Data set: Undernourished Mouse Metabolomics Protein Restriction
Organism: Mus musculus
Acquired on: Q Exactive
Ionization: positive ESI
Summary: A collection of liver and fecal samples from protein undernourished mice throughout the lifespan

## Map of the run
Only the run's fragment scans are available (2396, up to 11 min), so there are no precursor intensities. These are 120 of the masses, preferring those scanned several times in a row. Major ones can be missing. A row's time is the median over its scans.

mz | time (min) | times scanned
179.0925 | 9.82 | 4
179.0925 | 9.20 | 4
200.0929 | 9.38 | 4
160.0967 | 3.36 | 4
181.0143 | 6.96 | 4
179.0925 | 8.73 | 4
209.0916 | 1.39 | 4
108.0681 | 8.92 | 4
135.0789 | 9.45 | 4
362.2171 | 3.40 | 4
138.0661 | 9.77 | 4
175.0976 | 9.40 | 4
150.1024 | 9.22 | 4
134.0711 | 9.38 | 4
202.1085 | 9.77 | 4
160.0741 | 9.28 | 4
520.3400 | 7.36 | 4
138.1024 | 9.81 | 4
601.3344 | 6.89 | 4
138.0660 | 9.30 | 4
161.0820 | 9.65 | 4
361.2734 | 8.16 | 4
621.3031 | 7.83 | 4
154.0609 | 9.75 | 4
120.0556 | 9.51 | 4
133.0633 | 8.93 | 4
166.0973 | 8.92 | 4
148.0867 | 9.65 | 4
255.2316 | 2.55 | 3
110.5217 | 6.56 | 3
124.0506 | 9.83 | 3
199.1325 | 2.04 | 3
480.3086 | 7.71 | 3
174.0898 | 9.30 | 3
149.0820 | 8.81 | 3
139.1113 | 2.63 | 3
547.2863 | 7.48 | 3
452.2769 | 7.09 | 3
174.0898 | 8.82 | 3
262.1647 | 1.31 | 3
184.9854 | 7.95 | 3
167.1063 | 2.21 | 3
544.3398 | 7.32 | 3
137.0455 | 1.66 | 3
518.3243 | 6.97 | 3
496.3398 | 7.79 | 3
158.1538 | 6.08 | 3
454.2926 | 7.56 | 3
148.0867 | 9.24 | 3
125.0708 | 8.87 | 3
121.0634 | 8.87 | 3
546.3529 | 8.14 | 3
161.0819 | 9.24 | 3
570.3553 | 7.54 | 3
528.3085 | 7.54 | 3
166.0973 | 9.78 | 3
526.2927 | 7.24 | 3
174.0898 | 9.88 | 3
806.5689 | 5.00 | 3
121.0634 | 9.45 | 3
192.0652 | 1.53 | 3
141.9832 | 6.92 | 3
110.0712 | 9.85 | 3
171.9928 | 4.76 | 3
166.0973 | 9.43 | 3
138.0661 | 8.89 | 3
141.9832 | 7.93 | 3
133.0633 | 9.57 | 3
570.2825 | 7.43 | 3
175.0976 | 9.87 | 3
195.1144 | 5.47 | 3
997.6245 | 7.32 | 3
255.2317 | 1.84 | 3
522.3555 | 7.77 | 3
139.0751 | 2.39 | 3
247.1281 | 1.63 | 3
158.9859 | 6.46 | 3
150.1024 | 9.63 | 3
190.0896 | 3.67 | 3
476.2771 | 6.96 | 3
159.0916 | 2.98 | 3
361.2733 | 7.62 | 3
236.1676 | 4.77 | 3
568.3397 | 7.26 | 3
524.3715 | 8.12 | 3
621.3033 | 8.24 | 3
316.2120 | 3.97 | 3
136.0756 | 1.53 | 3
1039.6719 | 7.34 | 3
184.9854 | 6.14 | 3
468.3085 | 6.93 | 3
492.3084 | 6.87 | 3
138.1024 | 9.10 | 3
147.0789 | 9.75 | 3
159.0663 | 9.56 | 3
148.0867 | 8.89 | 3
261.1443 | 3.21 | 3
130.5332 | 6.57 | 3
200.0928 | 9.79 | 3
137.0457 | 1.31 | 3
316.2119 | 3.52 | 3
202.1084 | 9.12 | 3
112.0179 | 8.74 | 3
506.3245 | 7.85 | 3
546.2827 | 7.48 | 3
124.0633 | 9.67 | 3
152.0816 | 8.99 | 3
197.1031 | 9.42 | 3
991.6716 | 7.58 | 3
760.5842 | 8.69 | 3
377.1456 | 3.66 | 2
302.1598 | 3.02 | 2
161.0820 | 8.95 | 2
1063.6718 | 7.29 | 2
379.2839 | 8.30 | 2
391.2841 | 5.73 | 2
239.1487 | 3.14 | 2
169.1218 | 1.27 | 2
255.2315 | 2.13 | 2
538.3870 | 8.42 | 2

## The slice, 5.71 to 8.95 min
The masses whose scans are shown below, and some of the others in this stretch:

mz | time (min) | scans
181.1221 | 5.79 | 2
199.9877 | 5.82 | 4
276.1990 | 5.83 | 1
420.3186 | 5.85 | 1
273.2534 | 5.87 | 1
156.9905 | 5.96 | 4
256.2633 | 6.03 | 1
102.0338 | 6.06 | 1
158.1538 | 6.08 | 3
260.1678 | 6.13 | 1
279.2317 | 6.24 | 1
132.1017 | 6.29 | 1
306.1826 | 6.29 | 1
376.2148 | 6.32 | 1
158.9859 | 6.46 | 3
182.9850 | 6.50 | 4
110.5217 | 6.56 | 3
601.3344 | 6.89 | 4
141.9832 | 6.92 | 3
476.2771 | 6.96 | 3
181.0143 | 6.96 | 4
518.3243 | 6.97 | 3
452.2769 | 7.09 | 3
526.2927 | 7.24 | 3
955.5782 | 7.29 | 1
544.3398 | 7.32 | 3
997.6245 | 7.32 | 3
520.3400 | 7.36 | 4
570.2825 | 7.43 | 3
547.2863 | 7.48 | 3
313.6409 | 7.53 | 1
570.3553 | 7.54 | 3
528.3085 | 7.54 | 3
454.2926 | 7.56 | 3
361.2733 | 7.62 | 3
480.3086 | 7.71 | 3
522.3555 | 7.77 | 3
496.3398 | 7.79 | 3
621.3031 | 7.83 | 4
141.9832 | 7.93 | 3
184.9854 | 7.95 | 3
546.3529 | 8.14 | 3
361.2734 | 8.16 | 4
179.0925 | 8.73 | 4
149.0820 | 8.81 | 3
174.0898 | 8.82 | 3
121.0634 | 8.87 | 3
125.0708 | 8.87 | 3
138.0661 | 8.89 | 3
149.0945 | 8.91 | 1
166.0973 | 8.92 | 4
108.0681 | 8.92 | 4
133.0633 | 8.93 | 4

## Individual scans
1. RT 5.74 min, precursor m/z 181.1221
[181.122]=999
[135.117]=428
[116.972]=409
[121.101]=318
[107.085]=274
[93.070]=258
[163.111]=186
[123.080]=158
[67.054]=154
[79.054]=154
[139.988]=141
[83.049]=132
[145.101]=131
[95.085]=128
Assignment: C11H17O2+; most likely C11H16O2 as [M+H]+. No structure assigned. Confidence 0.72.
Peak formulas, by exact mass: m/z 67.054 C5H7+ | m/z 79.054 C6H7+ | m/z 83.049 C5H7O+ (loss of C6H10O) | m/z 93.070 C7H9+ (loss of C4H8O2) | m/z 95.085 C7H11+ (loss of C4H6O2) | m/z 107.085 C8H11+ (loss of C3H6O2) | m/z 121.101 C9H13+ (loss of C2H4O2) | m/z 123.080 C8H11O+ (loss of C3H6O) | m/z 135.117 C10H15+ (loss of CH2O2) | m/z 145.101 C11H13+ (loss of 2 H2O) | m/z 163.111 C11H15O+ (loss of H2O) | m/z 181.122 C11H17O2+ (precursor)

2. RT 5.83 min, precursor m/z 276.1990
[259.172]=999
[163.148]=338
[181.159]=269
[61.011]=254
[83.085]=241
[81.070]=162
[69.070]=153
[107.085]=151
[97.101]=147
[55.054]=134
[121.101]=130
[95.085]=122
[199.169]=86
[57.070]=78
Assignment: Best ion formula, uncertain: C14H30NO2S+. A better scan would help confirm this. Confidence 0.74.
Ranked candidates for C14H26O2S [M+NH4]+: CCCCCCCCCC1CC(=O)OCCS1 (in silico), p=10% | other, p=90%
Peak formulas, by exact mass: m/z 55.054 C4H7+ | m/z 57.070 C4H9+ | m/z 61.011 C2H5S+ | m/z 69.070 C5H9+ | m/z 81.070 C6H9+ | m/z 83.085 C6H11+ | m/z 95.085 C7H11+ | m/z 97.101 C7H13+ | m/z 107.085 C8H11+ | m/z 121.101 C9H13+ | m/z 163.148 C12H19+ | m/z 181.159 C12H21O+ | m/z 199.169 C12H23O2+ (loss of C2H7NS) | m/z 259.172 C14H27O2S+ (loss of NH3)

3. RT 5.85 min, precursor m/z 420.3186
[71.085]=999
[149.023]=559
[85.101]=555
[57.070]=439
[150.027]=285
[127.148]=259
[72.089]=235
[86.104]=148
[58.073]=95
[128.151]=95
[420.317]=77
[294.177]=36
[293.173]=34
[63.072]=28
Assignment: Small ions: 127.148 C9H19+, 85.101 C6H13+, 71.085 C5H11+, 57.070 C4H9+. Formula: undetermined. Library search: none.

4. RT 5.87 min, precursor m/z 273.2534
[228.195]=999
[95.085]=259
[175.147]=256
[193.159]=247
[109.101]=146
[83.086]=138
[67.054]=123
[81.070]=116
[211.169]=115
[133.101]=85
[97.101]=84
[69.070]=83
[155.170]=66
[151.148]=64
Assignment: Best ion formula, uncertain: C15H33N2O2+. A better scan would help confirm this. Confidence 0.71.
Peak formulas, by exact mass: m/z 67.054 C5H7+ | m/z 69.070 C5H9+ | m/z 81.070 C6H9+ | m/z 83.086 C6H11+ | m/z 95.085 C7H11+ | m/z 97.101 C7H13+ | m/z 109.101 C8H13+ | m/z 133.101 C10H13+ | m/z 228.195 C13H26NO2+ (loss of C2H7N)

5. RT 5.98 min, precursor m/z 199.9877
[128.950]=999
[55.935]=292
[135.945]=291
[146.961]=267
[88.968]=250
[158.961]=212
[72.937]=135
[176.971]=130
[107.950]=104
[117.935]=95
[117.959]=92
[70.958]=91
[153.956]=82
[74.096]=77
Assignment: Likely inorganic or metal-containing ion. Confidence 0.80.

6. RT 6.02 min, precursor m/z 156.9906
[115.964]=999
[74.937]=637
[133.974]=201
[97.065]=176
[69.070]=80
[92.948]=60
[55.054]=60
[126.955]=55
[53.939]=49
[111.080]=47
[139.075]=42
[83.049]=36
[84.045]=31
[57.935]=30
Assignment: Likely inorganic or metal-containing ion. Confidence 0.80.

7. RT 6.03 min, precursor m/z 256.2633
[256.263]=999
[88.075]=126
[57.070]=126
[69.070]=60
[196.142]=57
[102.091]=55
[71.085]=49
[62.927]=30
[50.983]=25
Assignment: Probably FA 16:0 amide, C16H33NO, as [M+H]+. Confidence 0.83.
Peak formulas, by exact mass: m/z 57.070 C4H9+ | m/z 69.070 C5H9+ | m/z 71.085 C5H11+ | m/z 88.075 C4H10NO+ | m/z 102.091 C5H12NO+ | m/z 256.263 C16H34NO+ (precursor)

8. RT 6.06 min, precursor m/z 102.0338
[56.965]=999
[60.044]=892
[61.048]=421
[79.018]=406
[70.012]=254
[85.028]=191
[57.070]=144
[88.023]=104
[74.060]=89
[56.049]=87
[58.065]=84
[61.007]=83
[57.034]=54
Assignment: Formula: undetermined. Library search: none.

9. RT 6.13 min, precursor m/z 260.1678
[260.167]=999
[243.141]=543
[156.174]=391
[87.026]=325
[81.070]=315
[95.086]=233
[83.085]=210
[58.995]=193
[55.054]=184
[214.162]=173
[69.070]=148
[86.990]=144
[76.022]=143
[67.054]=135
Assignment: Tentatively 2-nonyl-1,3-thiazolidine-4-carboxylic acid, CCCCCCCCCC1NC(C(=O)O)CS1 (C13H25NO2S, [M+H]+). Confidence 0.56. Likely class: Carboxylic acids and derivatives.
Ranked candidates for C13H25NO2S [M+H]+: 2-nonyl-1,3-thiazolidine-4-carboxylic acid, CCCCCCCCCC1NC(C(=O)O)CS1, p=56% | other, p=44%
Peak formulas, by exact mass: m/z 55.054 C4H7+ | m/z 58.995 C2H3S+ | m/z 67.054 C5H7+ | m/z 69.070 C5H9+ | m/z 76.022 C2H6NS+ | m/z 81.070 C6H9+ | m/z 83.085 C6H11+ | m/z 86.990 C3H3OS+ | m/z 87.026 C4H7S+ | m/z 95.086 C7H11+ | m/z 156.174 C10H22N+ | m/z 214.162 C12H24NS+ (loss of CH2O2) | m/z 243.141 C13H23O2S+ (loss of NH3) | m/z 260.167 C13H26NO2S+ (precursor)

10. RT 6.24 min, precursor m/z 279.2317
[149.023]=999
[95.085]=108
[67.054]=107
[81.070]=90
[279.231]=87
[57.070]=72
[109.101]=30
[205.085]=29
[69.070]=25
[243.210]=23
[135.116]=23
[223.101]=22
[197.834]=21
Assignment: The ion is C18H31O2+. Some main peaks are unassigned, so the spectrum may be mixed.

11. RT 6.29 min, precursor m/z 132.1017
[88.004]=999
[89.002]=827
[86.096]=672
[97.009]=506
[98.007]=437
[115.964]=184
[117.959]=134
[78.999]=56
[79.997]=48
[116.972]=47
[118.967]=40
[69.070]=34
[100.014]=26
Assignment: The ion is C6H14NO2+. Some main peaks are unassigned, so the spectrum may be mixed.

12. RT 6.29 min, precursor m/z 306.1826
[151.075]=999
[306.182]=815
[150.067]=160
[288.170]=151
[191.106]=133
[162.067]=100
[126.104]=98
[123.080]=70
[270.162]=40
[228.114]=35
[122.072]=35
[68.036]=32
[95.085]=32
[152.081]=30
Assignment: Small ions: 123.080 C8H11O+. Ranked ion formulas (unconfirmed): C14H29NO4P+, score 0.19. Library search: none.

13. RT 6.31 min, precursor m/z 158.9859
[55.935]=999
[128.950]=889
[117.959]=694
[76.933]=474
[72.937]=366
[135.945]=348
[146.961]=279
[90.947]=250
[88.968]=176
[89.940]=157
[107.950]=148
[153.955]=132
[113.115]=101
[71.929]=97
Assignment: Likely inorganic or metal-containing ion. Confidence 0.80.

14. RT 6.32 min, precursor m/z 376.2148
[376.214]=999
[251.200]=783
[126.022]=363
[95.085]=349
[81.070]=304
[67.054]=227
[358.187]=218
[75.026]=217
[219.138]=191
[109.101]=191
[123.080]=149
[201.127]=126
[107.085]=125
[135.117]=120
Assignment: Best ion formula, uncertain: C18H34NO5S+. Confidence 0.56.
Peak formulas, by exact mass: m/z 67.054 C5H7+ | m/z 75.026 C3H7S+ | m/z 81.070 C6H9+ | m/z 95.085 C7H11+ | m/z 107.085 C8H11+ | m/z 109.101 C8H13+ | m/z 123.080 C8H11O+ | m/z 126.022 C2H8NO3S+ | m/z 135.117 C10H15+ | m/z 201.127 C14H17O+ | m/z 251.200 C16H27O2+ | m/z 376.214 C18H34NO5S+ (precursor)

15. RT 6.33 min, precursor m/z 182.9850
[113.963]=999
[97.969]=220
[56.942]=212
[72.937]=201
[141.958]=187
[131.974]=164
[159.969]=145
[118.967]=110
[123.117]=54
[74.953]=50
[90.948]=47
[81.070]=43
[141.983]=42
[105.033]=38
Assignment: Likely inorganic or metal-containing ion. Confidence 0.80.

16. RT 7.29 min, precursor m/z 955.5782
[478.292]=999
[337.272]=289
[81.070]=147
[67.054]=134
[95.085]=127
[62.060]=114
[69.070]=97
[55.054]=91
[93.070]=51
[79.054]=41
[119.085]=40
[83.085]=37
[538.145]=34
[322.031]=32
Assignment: Probably LPE 18:2, C23H44NO7P, as [2M+H]+. Another ion of the same compound would help confirm this. Confidence 0.72.
Peak formulas, by exact mass: m/z 55.054 C4H7+ | m/z 62.060 C2H8NO+ | m/z 67.054 C5H7+ | m/z 69.070 C5H9+ | m/z 79.054 C6H7+ | m/z 81.070 C6H9+ | m/z 93.070 C7H9+ | m/z 95.085 C7H11+ | m/z 337.272 C21H37O3+ | m/z 478.292 C23H45NO7P+

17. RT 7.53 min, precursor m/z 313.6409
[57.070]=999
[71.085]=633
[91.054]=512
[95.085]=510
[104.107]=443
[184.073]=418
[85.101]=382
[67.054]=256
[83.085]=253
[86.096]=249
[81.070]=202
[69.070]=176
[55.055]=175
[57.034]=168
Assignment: Small ions: 104.107 C5H14NO+, 95.085 C7H11+, 91.054 C7H7+, 86.096 C5H12N+, 85.101 C6H13+, 83.085 C6H11+, 81.070 C6H9+, 71.085 C5H11+, 69.070 C5H9+, 67.054 C5H7+, 57.070 C4H9+, 57.034 C3H5O+, 55.055 C4H7+. Commonly read as 104.107 (choline), 91.054 (benzyl or tropylium), though other structures fit. Formula: undetermined. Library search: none.

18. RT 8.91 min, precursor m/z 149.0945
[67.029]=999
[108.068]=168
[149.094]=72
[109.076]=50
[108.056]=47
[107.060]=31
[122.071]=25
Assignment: Small ions: 109.076 C6H9N2+. Formula: undetermined. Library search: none.

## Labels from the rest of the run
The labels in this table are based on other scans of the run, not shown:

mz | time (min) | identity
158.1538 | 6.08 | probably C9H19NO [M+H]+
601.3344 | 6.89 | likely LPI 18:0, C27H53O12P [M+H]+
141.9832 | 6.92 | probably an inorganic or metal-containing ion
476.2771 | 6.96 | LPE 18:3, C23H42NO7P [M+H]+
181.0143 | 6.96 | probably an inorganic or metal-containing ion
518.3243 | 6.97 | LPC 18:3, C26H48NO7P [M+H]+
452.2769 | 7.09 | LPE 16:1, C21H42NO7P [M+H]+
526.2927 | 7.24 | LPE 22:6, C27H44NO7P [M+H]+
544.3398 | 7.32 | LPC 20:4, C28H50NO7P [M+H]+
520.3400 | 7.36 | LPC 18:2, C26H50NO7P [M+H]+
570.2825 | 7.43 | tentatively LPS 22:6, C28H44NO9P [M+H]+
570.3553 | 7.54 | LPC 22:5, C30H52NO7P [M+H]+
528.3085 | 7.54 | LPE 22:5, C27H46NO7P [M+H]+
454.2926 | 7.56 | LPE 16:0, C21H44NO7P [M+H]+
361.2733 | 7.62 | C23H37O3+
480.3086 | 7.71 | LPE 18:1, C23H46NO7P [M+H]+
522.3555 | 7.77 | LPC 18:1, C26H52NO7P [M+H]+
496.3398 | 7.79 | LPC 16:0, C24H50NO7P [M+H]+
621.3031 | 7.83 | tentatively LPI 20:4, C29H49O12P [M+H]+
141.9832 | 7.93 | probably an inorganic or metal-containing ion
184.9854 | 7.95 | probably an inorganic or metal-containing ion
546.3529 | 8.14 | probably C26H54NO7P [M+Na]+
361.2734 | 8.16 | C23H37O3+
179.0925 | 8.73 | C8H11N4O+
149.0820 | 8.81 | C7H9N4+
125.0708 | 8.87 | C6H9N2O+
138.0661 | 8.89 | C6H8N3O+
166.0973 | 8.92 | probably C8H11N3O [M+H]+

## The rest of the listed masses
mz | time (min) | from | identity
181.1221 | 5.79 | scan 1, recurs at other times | probably C11H16O2 [M+H]+ (perhaps background, or a peak's tail)
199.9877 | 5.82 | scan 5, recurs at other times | probably an inorganic or metal-containing ion (perhaps background, or a peak's tail)
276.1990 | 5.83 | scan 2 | tentatively C14H30NO2S+
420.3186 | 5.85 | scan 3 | unknown
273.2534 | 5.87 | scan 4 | tentatively C15H33N2O2+
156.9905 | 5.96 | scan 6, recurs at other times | probably an inorganic or metal-containing ion (perhaps background, or a peak's tail)
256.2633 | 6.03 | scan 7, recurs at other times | likely FA 16:0 amide, C16H33NO [M+H]+ (perhaps background, or a peak's tail)
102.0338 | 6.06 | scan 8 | unknown
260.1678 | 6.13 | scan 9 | tentatively 2-nonyl-1,3-thiazolidine-4-carboxylic acid, C13H25NO2S [M+H]+
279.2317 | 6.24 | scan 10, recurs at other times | probably C18H31O2+ (the spectrum may be mixed) (perhaps background, or a peak's tail)
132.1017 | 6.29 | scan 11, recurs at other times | probably C6H14NO2+ (the spectrum may be mixed) (perhaps background, or a peak's tail)
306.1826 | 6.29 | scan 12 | unknown
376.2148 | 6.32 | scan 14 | tentatively C18H34NO5S+
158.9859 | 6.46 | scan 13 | probably an inorganic or metal-containing ion
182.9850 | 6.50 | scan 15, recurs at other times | probably an inorganic or metal-containing ion (perhaps background, or a peak's tail)
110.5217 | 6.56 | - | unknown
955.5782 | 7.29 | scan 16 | likely LPE 18:2, C23H44NO7P [2M+H]+
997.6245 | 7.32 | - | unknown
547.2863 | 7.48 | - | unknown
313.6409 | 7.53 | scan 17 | unknown
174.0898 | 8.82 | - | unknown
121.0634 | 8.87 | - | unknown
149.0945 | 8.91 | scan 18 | unknown
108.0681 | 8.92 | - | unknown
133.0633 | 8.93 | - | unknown